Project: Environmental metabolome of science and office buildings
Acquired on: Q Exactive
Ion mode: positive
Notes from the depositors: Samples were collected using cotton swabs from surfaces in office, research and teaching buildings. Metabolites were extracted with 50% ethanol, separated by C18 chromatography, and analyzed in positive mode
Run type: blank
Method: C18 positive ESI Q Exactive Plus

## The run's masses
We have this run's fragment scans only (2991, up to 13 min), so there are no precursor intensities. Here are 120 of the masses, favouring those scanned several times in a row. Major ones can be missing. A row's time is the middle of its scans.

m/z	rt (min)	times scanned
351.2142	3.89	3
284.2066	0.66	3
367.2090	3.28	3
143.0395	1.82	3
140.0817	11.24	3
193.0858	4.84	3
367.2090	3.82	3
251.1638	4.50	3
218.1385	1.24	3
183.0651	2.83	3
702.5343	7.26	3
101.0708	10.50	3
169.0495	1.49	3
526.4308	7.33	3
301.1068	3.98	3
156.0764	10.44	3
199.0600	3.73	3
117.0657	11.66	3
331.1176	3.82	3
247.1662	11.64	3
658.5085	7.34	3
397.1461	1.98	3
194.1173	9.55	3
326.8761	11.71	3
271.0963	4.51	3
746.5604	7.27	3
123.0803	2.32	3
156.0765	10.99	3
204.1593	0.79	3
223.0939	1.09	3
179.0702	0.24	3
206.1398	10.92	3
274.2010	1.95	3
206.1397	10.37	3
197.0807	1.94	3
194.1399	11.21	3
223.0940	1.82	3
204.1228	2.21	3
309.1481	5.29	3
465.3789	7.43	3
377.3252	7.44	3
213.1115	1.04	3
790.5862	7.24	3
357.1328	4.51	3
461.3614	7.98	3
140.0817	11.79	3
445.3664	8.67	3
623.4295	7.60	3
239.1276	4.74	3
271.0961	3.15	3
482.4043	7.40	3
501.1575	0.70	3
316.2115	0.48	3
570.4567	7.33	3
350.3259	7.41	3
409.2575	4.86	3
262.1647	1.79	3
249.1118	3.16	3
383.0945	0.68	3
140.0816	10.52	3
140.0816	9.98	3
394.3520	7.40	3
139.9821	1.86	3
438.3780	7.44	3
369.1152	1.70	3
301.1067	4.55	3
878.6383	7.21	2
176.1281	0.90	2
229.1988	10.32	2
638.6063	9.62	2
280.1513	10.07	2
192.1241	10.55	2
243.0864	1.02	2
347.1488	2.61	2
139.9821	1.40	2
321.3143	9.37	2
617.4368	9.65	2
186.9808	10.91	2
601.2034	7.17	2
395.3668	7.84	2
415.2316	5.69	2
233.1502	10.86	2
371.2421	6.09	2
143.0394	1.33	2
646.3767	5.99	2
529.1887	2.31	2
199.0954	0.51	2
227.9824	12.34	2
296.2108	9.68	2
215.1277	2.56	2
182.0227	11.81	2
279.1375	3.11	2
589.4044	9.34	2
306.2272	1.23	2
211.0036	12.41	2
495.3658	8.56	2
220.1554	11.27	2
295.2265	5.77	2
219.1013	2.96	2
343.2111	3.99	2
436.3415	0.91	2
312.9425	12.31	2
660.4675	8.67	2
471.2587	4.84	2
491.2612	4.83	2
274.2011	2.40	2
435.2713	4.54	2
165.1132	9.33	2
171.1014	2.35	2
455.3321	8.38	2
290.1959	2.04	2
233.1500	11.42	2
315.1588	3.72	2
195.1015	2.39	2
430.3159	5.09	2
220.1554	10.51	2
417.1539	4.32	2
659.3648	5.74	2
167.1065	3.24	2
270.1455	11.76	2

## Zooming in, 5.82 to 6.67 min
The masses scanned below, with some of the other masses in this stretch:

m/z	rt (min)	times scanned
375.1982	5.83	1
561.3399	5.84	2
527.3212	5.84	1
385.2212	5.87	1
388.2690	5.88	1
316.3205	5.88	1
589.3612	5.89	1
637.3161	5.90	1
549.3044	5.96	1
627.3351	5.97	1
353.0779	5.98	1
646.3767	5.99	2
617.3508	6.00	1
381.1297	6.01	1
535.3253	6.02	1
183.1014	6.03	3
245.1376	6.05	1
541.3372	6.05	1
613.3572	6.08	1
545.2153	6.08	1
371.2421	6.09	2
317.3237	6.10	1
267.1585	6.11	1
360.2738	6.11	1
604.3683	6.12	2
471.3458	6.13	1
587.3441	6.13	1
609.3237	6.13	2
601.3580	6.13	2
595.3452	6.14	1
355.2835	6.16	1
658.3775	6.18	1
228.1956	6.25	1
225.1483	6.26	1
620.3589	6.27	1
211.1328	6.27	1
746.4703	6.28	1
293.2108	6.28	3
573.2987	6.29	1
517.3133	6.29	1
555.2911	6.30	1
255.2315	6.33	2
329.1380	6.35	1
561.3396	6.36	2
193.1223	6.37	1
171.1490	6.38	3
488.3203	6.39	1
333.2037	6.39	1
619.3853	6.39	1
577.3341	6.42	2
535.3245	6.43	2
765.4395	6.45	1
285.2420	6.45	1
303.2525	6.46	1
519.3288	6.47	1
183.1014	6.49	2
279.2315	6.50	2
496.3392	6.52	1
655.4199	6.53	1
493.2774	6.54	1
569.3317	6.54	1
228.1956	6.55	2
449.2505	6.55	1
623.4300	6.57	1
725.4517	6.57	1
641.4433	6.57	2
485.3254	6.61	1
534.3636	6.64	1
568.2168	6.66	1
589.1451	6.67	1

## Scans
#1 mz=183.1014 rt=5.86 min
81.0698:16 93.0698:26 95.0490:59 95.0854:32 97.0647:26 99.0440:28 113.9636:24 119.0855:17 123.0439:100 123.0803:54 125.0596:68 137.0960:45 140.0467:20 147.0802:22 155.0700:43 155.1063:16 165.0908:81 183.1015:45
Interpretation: Ion formula C10H15O3+; adduct and structure open.
Assigned peaks:
- 183.1015 C10H15O3+ (precursor)
- 165.0908 C10H13O2+ loss of H2O
- 155.1063 C9H15O2+ loss of CO
- 155.0700 C8H11O3+ loss of C2H4
- 147.0802 C10H11O+ loss of 2 H2O
- 140.0467 C7H8O3+•
- 137.0960 C9H13O+ loss of CH2O2
- 125.0596 C7H9O2+ loss of C3H6O
- 123.0439 C7H7O2+ loss of C3H8O
- 119.0855 C9H11+ loss of CH2O2 + H2O
- 99.0440 C5H7O2+ loss of C5H8O
- 97.0647 C6H9O+ loss of C4H6O2
- 95.0854 C7H11+ loss of C3H4O3
- 95.0490 C6H7O+ loss of C4H8O2
- 93.0698 C7H9+ loss of C3H6O3
- 81.0698 C6H9+

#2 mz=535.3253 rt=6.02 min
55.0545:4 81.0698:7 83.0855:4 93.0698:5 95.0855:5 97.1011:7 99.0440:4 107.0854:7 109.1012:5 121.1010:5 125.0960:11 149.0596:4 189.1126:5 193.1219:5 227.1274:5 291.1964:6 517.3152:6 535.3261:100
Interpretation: The ion is best explained as C30H47O8+.
Assigned peaks:
- 535.3261 C30H47O8+ (precursor)
- 517.3152 C30H45O7+ loss of H2O
- 227.1274 C12H19O4+
- 193.1219 C12H17O2+
- 189.1126 C9H17O4+
- 149.0596 C9H9O2+
- 109.1012 C8H13+
- 107.0854 C8H11+
- 99.0440 C5H7O2+
- 97.1011 C7H13+
- 95.0855 C7H11+
- 93.0698 C7H9+
- 83.0855 C6H11+
- 81.0698 C6H9+
- 55.0545 C4H7+

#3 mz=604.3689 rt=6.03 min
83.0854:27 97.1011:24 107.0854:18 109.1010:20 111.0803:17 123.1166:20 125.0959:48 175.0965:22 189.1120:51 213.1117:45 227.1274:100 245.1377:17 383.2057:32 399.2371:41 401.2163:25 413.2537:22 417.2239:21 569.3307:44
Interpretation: Ion C30H54NO11+, likely [M+NH4]+ of C30H50O11; structure open. Class: Glycerolipids.
Assigned peaks:
- 569.3307 C30H49O10+ loss of H2O + NH3
- 413.2537 C22H37O7+
- 401.2163 C20H33O8+
- 399.2371 C21H35O7+
- 383.2057 C20H31O7+
- 245.1377 C12H21O5+
- 227.1274 C12H19O4+
- 213.1117 C11H17O4+
- 189.1120 C9H17O4+
- 175.0965 C8H15O4+
- 123.1166 C9H15+
- 111.0803 C7H11O+
- 109.1010 C8H13+
- 107.0854 C8H11+
- 97.1011 C7H13+
- 83.0854 C6H11+

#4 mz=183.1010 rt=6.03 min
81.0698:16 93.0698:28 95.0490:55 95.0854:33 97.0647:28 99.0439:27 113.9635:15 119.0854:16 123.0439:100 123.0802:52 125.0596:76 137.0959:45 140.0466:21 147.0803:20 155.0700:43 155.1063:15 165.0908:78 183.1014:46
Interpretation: Ion formula C10H15O3+; adduct and structure open.
Assigned peaks:
- 183.1014 C10H15O3+ (precursor)
- 165.0908 C10H13O2+ loss of H2O
- 155.1063 C9H15O2+ loss of CO
- 155.0700 C8H11O3+ loss of C2H4
- 147.0803 C10H11O+ loss of 2 H2O
- 140.0466 C7H8O3+•
- 137.0959 C9H13O+ loss of CH2O2
- 125.0596 C7H9O2+ loss of C3H6O
- 123.0439 C7H7O2+ loss of C3H8O
- 119.0854 C9H11+ loss of CH2O2 + H2O
- 99.0439 C5H7O2+ loss of C5H8O
- 97.0647 C6H9O+ loss of C4H6O2
- 95.0854 C7H11+ loss of C3H4O3
- 95.0490 C6H7O+ loss of C4H8O2
- 93.0698 C7H9+ loss of C3H6O3
- 81.0698 C6H9+

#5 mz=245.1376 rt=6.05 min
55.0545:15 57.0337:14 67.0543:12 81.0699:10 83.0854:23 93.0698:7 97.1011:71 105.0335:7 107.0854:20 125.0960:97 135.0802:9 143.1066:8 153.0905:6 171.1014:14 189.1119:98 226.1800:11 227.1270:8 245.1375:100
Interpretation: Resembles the [M+H]+ spectrum of Diethyl 2-methyl-3-oxosuccinate (CCOC(=O)C(=O)C(C)C(=O)OCC, m/z 203.0914); the precursor differs by +C3H6. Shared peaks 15, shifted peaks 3. Likely C12H20O5, observed as [M+H]+. The formula is firmer than the structure.
Assigned peaks:
- 245.1375 C12H21O5+ (precursor)
- 189.1119 C9H17O4+ loss of C3H4O
- 171.1014 C9H15O3+ loss of C3H6O2
- 153.0905 C9H13O2+ loss of C3H8O3
- 135.0802 C9H11O+
- 107.0854 C8H11+
- 97.1011 C7H13+
- 93.0698 C7H9+
- 83.0854 C6H11+
- 81.0699 C6H9+
- 67.0543 C5H7+
- 57.0337 C3H5O+
- 55.0545 C4H7+

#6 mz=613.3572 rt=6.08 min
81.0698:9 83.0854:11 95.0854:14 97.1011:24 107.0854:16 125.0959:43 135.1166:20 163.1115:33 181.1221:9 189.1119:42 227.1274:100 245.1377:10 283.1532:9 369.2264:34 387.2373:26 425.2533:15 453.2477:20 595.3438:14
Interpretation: Ion C32H53O11+, likely [M+H]+ of C32H52O11; structure open.
Assigned peaks:
- 453.2477 C24H37O8+
- 425.2533 C23H37O7+
- 387.2373 C20H35O7+
- 369.2264 C20H33O6+
- 283.1532 C15H23O5+
- 245.1377 C12H21O5+
- 227.1274 C12H19O4+
- 189.1119 C9H17O4+
- 181.1221 C11H17O2+
- 163.1115 C11H15O+
- 135.1166 C10H15+
- 107.0854 C8H11+
- 97.1011 C7H13+
- 95.0854 C7H11+
- 83.0854 C6H11+
- 81.0698 C6H9+

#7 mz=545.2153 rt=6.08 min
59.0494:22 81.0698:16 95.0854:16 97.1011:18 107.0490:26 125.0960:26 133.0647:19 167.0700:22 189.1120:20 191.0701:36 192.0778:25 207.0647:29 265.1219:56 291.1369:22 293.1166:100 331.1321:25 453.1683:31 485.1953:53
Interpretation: Ion formula C32H33O8+; adduct and structure open.
Assigned peaks:
- 485.1953 C30H29O6+ loss of C2H4O2
- 453.1683 C29H25O5+ loss of C3H8O3
- 331.1321 C22H19O3+
- 293.1166 C19H17O3+
- 291.1369 C20H19O2+
- 265.1219 C18H17O2+
- 207.0647 C11H11O4+
- 192.0778 C11H12O3+•
- 191.0701 C11H11O3+
- 189.1120 C9H17O4+
- 167.0700 C9H11O3+
- 133.0647 C9H9O+
- 107.0490 C7H7O+
- 97.1011 C7H13+
- 95.0854 C7H11+
- 81.0698 C6H9+
- 59.0494 C3H7O+

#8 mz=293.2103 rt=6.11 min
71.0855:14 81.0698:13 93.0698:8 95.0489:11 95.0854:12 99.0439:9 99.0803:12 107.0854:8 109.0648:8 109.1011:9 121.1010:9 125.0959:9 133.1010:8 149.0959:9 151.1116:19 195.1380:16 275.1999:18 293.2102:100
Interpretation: Ion formula C18H29O3+; adduct and structure open.
Assigned peaks:
- 293.2102 C18H29O3+ (precursor)
- 275.1999 C18H27O2+ loss of H2O
- 195.1380 C12H19O2+ loss of C6H10O
- 151.1116 C10H15O+
- 149.0959 C10H13O+
- 133.1010 C10H13+
- 109.1011 C8H13+
- 109.0648 C7H9O+
- 107.0854 C8H11+
- 99.0803 C6H11O+
- 99.0439 C5H7O2+
- 95.0854 C7H11+
- 95.0489 C6H7O+
- 93.0698 C7H9+
- 81.0698 C6H9+
- 71.0855 C5H11+

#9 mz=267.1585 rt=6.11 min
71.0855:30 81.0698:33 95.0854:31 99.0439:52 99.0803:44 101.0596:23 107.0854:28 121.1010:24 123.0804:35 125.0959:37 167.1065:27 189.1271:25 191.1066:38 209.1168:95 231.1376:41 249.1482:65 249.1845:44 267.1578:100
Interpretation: Ion formula C15H23O4+; adduct and structure open.
Assigned peaks:
- 267.1578 C15H23O4+ (precursor)
- 249.1482 C15H21O3+ loss of H2O
- 231.1376 C15H19O2+ loss of 2 H2O
- 209.1168 C12H17O3+ loss of C3H6O
- 191.1066 C12H15O2+ loss of C3H8O2
- 189.1271 C13H17O+ loss of C2H6O3
- 167.1065 C10H15O2+
- 107.0854 C8H11+
- 101.0596 C5H9O2+
- 99.0803 C6H11O+
- 99.0439 C5H7O2+
- 95.0854 C7H11+
- 81.0698 C6H9+
- 71.0855 C5H11+

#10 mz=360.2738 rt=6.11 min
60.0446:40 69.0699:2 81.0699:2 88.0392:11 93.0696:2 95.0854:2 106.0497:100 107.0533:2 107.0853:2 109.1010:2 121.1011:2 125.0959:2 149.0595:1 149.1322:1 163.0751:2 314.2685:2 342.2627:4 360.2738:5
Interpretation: Ion C19H38NO5+, likely [M+H]+ of C19H37NO5; structure open. Class: Carboxylic acids and derivatives.
Assigned peaks:
- 360.2738 C19H38NO5+ (precursor)
- 342.2627 C19H36NO4+ loss of H2O
- 106.0497 C3H8NO3+
- 88.0392 C3H6NO2+
- 60.0446 C2H6NO+

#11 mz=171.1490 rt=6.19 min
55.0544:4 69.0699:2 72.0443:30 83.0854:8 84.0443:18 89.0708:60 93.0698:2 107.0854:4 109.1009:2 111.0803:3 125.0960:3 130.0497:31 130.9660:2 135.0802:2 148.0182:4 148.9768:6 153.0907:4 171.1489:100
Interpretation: Ion C9H19N2O+, likely [M+H]+ of C9H18N2O; structure open.
Ranked candidates for C9H18N2O [M+H]+:
- 3-Cyclohexyl-1,1-dimethylurea, CN(C)C(=O)NC1CCCCC1, p=14%
- none of these, p=86%
Assigned peaks:
- 171.1489 C9H19N2O+ (precursor)
- 111.0803 C7H11O+ loss of C2H8N2
- 109.1009 C8H13+ loss of CH6N2O
- 107.0854 C8H11+
- 93.0698 C7H9+
- 89.0708 C3H9N2O+ loss of C6H10
- 84.0443 C4H6NO+ loss of C5H13N
- 83.0854 C6H11+ loss of C3H8N2O
- 72.0443 C3H6NO+ loss of C6H13N
- 55.0544 C4H7+

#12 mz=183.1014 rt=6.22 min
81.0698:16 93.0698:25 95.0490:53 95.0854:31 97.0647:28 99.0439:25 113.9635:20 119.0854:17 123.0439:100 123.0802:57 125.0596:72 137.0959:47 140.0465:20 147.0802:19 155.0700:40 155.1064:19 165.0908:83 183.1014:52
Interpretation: Ion formula C10H15O3+; adduct and structure open.
Assigned peaks:
- 183.1014 C10H15O3+ (precursor)
- 165.0908 C10H13O2+ loss of H2O
- 155.1064 C9H15O2+ loss of CO
- 155.0700 C8H11O3+ loss of C2H4
- 147.0802 C10H11O+ loss of 2 H2O
- 140.0465 C7H8O3+•
- 137.0959 C9H13O+ loss of CH2O2
- 125.0596 C7H9O2+ loss of C3H6O
- 123.0439 C7H7O2+ loss of C3H8O
- 119.0854 C9H11+ loss of CH2O2 + H2O
- 99.0439 C5H7O2+ loss of C5H8O
- 97.0647 C6H9O+ loss of C4H6O2
- 95.0854 C7H11+ loss of C3H4O3
- 95.0490 C6H7O+ loss of C4H8O2
- 93.0698 C7H9+ loss of C3H6O3
- 81.0698 C6H9+

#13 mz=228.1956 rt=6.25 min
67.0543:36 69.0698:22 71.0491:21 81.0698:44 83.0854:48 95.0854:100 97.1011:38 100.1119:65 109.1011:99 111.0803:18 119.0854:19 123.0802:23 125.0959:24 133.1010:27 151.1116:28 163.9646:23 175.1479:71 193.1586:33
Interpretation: Ion formula C13H26NO2+; adduct and structure open. Class: Fatty Acyls.
Assigned peaks:
- 193.1586 C13H21O+ loss of H2O + NH3
- 175.1479 C13H19+ loss of 2 H2O + NH3
- 151.1116 C10H15O+
- 133.1010 C10H13+
- 119.0854 C9H11+
- 111.0803 C7H11O+
- 109.1011 C8H13+
- 100.1119 C6H14N+
- 97.1011 C7H13+
- 95.0854 C7H11+
- 83.0854 C6H11+
- 81.0698 C6H9+
- 71.0491 C4H7O+
- 69.0698 C5H9+
- 67.0543 C5H7+

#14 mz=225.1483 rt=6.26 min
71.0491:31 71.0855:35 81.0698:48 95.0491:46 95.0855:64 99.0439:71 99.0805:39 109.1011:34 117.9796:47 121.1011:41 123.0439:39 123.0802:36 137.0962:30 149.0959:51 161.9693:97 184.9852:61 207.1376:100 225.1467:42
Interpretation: Ion C13H21O3+, likely [M+H]+ of C13H20O3; structure open.
Assigned peaks:
- 225.1467 C13H21O3+ (precursor)
- 207.1376 C13H19O2+ loss of H2O
- 149.0959 C10H13O+ loss of C3H8O2
- 137.0962 C9H13O+ loss of C4H8O2
- 123.0439 C7H7O2+
- 109.1011 C8H13+
- 99.0805 C6H11O+
- 99.0439 C5H7O2+
- 95.0855 C7H11+
- 95.0491 C6H7O+
- 81.0698 C6H9+
- 71.0855 C5H11+
- 71.0491 C4H7O+

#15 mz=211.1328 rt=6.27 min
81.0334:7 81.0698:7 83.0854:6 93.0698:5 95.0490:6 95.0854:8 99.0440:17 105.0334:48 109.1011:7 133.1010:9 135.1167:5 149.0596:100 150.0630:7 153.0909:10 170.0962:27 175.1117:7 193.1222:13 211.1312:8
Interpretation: Ion formula C12H19O3+; adduct and structure open.
Assigned peaks:
- 211.1312 C12H19O3+ (precursor)
- 193.1222 C12H17O2+ loss of H2O
- 175.1117 C12H15O+ loss of 2 H2O
- 153.0909 C9H13O2+ loss of C3H6O
- 149.0596 C9H9O2+
- 135.1167 C10H15+ loss of C2H4O3
- 133.1010 C10H13+ loss of C2H6O3
- 109.1011 C8H13+
- 105.0334 C7H5O+
- 99.0440 C5H7O2+
- 95.0854 C7H11+
- 95.0490 C6H7O+
- 93.0698 C7H9+
- 83.0854 C6H11+
- 81.0698 C6H9+
- 81.0334 C5H5O+

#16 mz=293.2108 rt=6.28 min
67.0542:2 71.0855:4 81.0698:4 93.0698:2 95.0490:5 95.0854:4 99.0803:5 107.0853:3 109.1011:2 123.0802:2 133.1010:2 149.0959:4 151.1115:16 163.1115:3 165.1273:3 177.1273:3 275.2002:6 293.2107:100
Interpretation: Ion formula C18H29O3+; adduct and structure open.
Assigned peaks:
- 293.2107 C18H29O3+ (precursor)
- 275.2002 C18H27O2+ loss of H2O
- 177.1273 C12H17O+
- 165.1273 C11H17O+
- 163.1115 C11H15O+
- 151.1115 C10H15O+
- 149.0959 C10H13O+
- 133.1010 C10H13+
- 109.1011 C8H13+
- 107.0853 C8H11+
- 99.0803 C6H11O+
- 95.0854 C7H11+
- 95.0490 C6H7O+
- 93.0698 C7H9+
- 81.0698 C6H9+
- 71.0855 C5H11+
- 67.0542 C5H7+

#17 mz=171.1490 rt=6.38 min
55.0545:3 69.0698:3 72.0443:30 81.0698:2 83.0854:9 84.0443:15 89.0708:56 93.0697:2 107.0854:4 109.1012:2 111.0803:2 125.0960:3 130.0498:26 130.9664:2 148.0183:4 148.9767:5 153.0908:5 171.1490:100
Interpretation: Ion C9H19N2O+, likely [M+H]+ of C9H18N2O; structure open.
Ranked candidates for C9H18N2O [M+H]+:
- 3-Cyclohexyl-1,1-dimethylurea, CN(C)C(=O)NC1CCCCC1, p=14%
- none of these, p=86%
Assigned peaks:
- 171.1490 C9H19N2O+ (precursor)
- 109.1012 C8H13+ loss of CH6N2O
- 107.0854 C8H11+
- 93.0697 C7H9+
- 89.0708 C3H9N2O+ loss of C6H10
- 84.0443 C4H6NO+ loss of C5H13N
- 83.0854 C6H11+ loss of C3H8N2O
- 72.0443 C3H6NO+ loss of C6H13N
- 69.0698 C5H9+
- 55.0545 C4H7+

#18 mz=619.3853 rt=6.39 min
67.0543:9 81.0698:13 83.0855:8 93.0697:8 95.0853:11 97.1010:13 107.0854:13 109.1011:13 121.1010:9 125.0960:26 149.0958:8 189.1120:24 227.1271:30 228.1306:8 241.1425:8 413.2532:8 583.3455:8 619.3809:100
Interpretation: Ranked ion formulas (unconfirmed): C35H55O9+ 0.19. Small ions: 149.0958 C10H13O+, 109.1011 C8H13+, 107.0854 C8H11+, 97.1010 C7H13+, 95.0853 C7H11+, 93.0697 C7H9+, 83.0855 C6H11+, 81.0698 C6H9+, 67.0543 C5H7+.

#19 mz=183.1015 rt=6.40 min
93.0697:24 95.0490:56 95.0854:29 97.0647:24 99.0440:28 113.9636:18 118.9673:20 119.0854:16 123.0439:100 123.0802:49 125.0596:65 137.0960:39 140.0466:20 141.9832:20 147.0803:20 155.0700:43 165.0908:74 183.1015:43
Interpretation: Ion formula C10H15O3+; adduct and structure open.
Assigned peaks:
- 183.1015 C10H15O3+ (precursor)
- 165.0908 C10H13O2+ loss of H2O
- 155.0700 C8H11O3+ loss of C2H4
- 147.0803 C10H11O+ loss of 2 H2O
- 140.0466 C7H8O3+•
- 137.0960 C9H13O+ loss of CH2O2
- 125.0596 C7H9O2+ loss of C3H6O
- 123.0439 C7H7O2+ loss of C3H8O
- 119.0854 C9H11+ loss of CH2O2 + H2O
- 99.0440 C5H7O2+ loss of C5H8O
- 97.0647 C6H9O+ loss of C4H6O2
- 95.0854 C7H11+ loss of C3H4O3
- 95.0490 C6H7O+ loss of C4H8O2
- 93.0697 C7H9+ loss of C3H6O3

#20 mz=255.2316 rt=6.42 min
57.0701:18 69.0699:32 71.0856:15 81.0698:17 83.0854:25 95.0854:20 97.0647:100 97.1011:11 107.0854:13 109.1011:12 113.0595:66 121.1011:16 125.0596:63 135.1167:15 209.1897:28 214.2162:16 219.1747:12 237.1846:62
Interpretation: Ion formula C16H31O2+; adduct and structure open.
Assigned peaks:
- 209.1897 C14H25O+ loss of C2H6O
- 135.1167 C10H15+
- 113.0595 C6H9O2+
- 109.1011 C8H13+
- 107.0854 C8H11+
- 97.1011 C7H13+
- 97.0647 C6H9O+
- 95.0854 C7H11+
- 83.0854 C6H11+
- 81.0698 C6H9+
- 71.0856 C5H11+
- 69.0699 C5H9+
- 57.0701 C4H9+

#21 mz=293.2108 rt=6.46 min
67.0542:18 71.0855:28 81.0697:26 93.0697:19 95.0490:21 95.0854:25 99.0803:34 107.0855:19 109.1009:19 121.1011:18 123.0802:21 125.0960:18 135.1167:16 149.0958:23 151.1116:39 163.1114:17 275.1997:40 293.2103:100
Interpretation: Ion formula C18H29O3+; adduct and structure open.
Assigned peaks:
- 293.2103 C18H29O3+ (precursor)
- 275.1997 C18H27O2+ loss of H2O
- 163.1114 C11H15O+
- 151.1116 C10H15O+
- 149.0958 C10H13O+
- 135.1167 C10H15+
- 109.1009 C8H13+
- 107.0855 C8H11+
- 99.0803 C6H11O+
- 95.0854 C7H11+
- 95.0490 C6H7O+
- 93.0697 C7H9+
- 81.0697 C6H9+
- 71.0855 C5H11+
- 67.0542 C5H7+

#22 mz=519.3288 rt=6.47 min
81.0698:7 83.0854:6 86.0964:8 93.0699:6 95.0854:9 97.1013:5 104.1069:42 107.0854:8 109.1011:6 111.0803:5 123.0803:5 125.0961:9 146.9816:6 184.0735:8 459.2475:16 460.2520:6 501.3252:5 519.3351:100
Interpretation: Small ions: 111.0803 C7H11O+, 109.1011 C8H13+, 107.0854 C8H11+, 104.1069 C5H14NO+, 97.1013 C7H13+, 95.0854 C7H11+, 93.0699 C7H9+, 86.0964 C5H12N+, 83.0854 C6H11+, 81.0698 C6H9+. Often a marker: 104.1069 (choline); isomers are possible.

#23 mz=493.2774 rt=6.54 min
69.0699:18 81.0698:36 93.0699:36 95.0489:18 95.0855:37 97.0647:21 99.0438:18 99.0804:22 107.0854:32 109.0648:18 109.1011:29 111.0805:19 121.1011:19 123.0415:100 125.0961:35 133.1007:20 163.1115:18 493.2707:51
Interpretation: Ranked ion formulas (unconfirmed): C25H42NaO8+ 0.12. Small ions: 163.1115 C11H15O+, 133.1007 C10H13+, 111.0805 C7H11O+, 109.1011 C8H13+, 109.0648 C7H9O+, 107.0854 C8H11+, 99.0804 C6H11O+, 99.0438 C5H7O2+, 97.0647 C6H9O+, 95.0855 C7H11+, 95.0489 C6H7O+, 93.0699 C7H9+, 81.0698 C6H9+, 69.0699 C5H9+.

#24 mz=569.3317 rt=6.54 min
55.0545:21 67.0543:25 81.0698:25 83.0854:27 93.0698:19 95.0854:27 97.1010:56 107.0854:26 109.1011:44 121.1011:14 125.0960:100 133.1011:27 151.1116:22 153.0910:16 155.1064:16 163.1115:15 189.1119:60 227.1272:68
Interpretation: Ranked ion formulas (unconfirmed): C30H49O10+ 0.87. Under C30H49O10+: assigned ions: 227.1272 C12H19O4+, 189.1119 C9H17O4+, 163.1115 C11H15O+, 155.1064 C9H15O2+, 153.0910 C9H13O2+, 151.1116 C10H15O+, 133.1011 C10H13+, 109.1011 C8H13+, 107.0854 C8H11+, 97.1010 C7H13+, 95.0854 C7H11+, 93.0698 C7H9+, 83.0854 C6H11+, 81.0698 C6H9+, 67.0543 C5H7+, 55.0545 C4H7+.

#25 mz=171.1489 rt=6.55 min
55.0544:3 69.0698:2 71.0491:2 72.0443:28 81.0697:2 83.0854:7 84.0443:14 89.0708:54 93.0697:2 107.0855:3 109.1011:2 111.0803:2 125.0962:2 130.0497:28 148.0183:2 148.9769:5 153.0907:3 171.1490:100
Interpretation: Ion C9H19N2O+, likely [M+H]+ of C9H18N2O; structure open.
Ranked candidates for C9H18N2O [M+H]+:
- 3-Cyclohexyl-1,1-dimethylurea, CN(C)C(=O)NC1CCCCC1, p=14%
- none of these, p=86%
Assigned peaks:
- 171.1490 C9H19N2O+ (precursor)
- 111.0803 C7H11O+ loss of C2H8N2
- 109.1011 C8H13+ loss of CH6N2O
- 107.0855 C8H11+
- 89.0708 C3H9N2O+ loss of C6H10
- 84.0443 C4H6NO+ loss of C5H13N
- 83.0854 C6H11+ loss of C3H8N2O
- 72.0443 C3H6NO+ loss of C6H13N
- 69.0698 C5H9+
- 55.0544 C4H7+

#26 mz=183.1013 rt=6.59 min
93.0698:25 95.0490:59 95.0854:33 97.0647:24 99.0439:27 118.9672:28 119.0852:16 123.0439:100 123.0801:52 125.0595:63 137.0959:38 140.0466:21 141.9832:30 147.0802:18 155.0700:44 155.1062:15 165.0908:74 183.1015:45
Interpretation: Ion formula C10H15O3+; adduct and structure open.
Assigned peaks:
- 183.1015 C10H15O3+ (precursor)
- 165.0908 C10H13O2+ loss of H2O
- 155.1062 C9H15O2+ loss of CO
- 155.0700 C8H11O3+ loss of C2H4
- 147.0802 C10H11O+ loss of 2 H2O
- 140.0466 C7H8O3+•
- 137.0959 C9H13O+ loss of CH2O2
- 125.0595 C7H9O2+ loss of C3H6O
- 123.0439 C7H7O2+ loss of C3H8O
- 119.0852 C9H11+ loss of CH2O2 + H2O
- 99.0439 C5H7O2+ loss of C5H8O
- 97.0647 C6H9O+ loss of C4H6O2
- 95.0854 C7H11+ loss of C3H4O3
- 95.0490 C6H7O+ loss of C4H8O2
- 93.0698 C7H9+ loss of C3H6O3

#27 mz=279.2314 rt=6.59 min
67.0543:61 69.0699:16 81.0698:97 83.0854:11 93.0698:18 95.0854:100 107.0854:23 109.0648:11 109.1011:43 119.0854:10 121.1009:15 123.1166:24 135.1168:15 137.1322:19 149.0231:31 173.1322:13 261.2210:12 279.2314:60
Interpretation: Ion formula C18H31O2+; adduct and structure open. Class: Fatty Acyls.
Assigned peaks:
- 279.2314 C18H31O2+ (precursor)
- 261.2210 C18H29O+ loss of H2O
- 137.1322 C10H17+
- 135.1168 C10H15+
- 123.1166 C9H15+
- 119.0854 C9H11+
- 109.1011 C8H13+
- 109.0648 C7H9O+
- 107.0854 C8H11+
- 95.0854 C7H11+
- 93.0698 C7H9+
- 83.0854 C6H11+
- 81.0698 C6H9+
- 69.0699 C5H9+
- 67.0543 C5H7+

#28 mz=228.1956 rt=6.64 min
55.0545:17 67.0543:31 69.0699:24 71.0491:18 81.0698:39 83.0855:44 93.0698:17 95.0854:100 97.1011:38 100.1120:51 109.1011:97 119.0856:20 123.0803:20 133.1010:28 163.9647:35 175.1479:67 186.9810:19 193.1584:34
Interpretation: Ion formula C13H26NO2+; adduct and structure open.
Assigned peaks:
- 193.1584 C13H21O+ loss of H2O + NH3
- 175.1479 C13H19+ loss of 2 H2O + NH3
- 133.1010 C10H13+
- 119.0856 C9H11+
- 109.1011 C8H13+
- 100.1120 C6H14N+
- 97.1011 C7H13+
- 95.0854 C7H11+
- 93.0698 C7H9+
- 83.0855 C6H11+
- 81.0698 C6H9+
- 71.0491 C4H7O+
- 69.0699 C5H9+
- 67.0543 C5H7+
- 55.0545 C4H7+

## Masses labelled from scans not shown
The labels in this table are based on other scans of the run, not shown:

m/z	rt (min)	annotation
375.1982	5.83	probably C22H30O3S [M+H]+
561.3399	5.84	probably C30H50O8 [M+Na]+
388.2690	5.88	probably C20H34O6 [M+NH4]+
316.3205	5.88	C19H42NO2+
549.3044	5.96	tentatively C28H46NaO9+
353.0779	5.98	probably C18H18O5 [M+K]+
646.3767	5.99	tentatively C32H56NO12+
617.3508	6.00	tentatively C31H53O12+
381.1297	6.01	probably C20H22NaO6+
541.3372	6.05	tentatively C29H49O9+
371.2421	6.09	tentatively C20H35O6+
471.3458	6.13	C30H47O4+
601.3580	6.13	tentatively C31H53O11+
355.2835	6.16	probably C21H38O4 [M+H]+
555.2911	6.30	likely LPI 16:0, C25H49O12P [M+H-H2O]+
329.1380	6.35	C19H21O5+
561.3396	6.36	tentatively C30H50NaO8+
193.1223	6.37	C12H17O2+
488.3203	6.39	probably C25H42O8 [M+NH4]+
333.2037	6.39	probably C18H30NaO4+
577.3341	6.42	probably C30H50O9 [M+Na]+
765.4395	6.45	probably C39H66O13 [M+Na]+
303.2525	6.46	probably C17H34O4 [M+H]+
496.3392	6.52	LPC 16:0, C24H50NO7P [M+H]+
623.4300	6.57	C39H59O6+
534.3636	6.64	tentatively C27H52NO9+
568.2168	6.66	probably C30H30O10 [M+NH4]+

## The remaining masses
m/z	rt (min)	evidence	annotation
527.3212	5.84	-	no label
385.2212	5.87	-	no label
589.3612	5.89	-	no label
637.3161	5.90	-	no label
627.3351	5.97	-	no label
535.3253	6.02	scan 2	C30H47O8+
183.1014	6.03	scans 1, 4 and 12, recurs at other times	C10H15O3+ (perhaps background, or a peak's tail)
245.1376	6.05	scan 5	probably C12H20O5 [M+H]+
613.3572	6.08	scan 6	probably C32H52O11 [M+H]+
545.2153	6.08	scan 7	C32H33O8+
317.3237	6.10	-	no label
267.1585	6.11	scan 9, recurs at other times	C15H23O4+ (perhaps background, or a peak's tail)
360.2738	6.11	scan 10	probably C19H37NO5 [M+H]+
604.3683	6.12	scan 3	probably C30H50O11 [M+NH4]+
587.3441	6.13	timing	probably [M+H]+ of the molecule that gives 604.3683 (C30H50O11)
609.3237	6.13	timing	probably [M+Na]+ of the molecule that gives 604.3683 (C30H50O11)
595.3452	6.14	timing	probably [M+H-H2O]+ of the molecule that gives 613.3572 (C32H52O11)
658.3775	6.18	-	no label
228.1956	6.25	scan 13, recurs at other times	C13H26NO2+ (perhaps background, or a peak's tail)
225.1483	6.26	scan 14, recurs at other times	probably C13H20O3 [M+H]+ (perhaps background, or a peak's tail)
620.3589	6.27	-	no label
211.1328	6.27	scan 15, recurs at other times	C12H19O3+ (perhaps background, or a peak's tail)
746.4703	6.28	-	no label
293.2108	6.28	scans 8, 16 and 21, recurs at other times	C18H29O3+ (perhaps background, or a peak's tail)
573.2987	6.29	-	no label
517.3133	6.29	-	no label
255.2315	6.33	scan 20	C16H31O2+
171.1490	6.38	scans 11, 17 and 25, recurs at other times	probably C9H18N2O [M+H]+ (perhaps background, or a peak's tail)
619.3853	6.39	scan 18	no label
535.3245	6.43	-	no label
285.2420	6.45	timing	probably [M+H-H2O]+ of the molecule that gives 303.2525 (C17H34O4)
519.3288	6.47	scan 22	no label
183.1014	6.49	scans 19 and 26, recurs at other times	C10H15O3+ (perhaps background, or a peak's tail)
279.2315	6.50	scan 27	C18H31O2+
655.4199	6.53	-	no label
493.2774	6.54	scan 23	no label
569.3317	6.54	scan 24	no label
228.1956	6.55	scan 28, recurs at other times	C13H26NO2+ (perhaps background, or a peak's tail)
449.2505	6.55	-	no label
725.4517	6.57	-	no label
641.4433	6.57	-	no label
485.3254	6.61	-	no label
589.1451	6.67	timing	probably [M+K]+ of the molecule that gives 568.2168 (C30H30O10)

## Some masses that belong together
- At 6.08 min, 2 masses probably come from one molecule, C32H52O11: 613.3572 [M+H]+ and 595.3452 [M+H-H2O]+.
- At 6.12 min, 3 masses probably come from one molecule, C30H50O11: 604.3683 [M+NH4]+, 587.3441 [M+H]+ and 609.3237 [M+Na]+.
- At 6.46 min, 2 masses probably come from one molecule, C17H34O4: 303.2525 [M+H]+ and 285.2420 [M+H-H2O]+.
- At 6.66 min, 2 masses probably come from one molecule, C30H30O10: 568.2168 [M+NH4]+ and 589.1451 [M+K]+.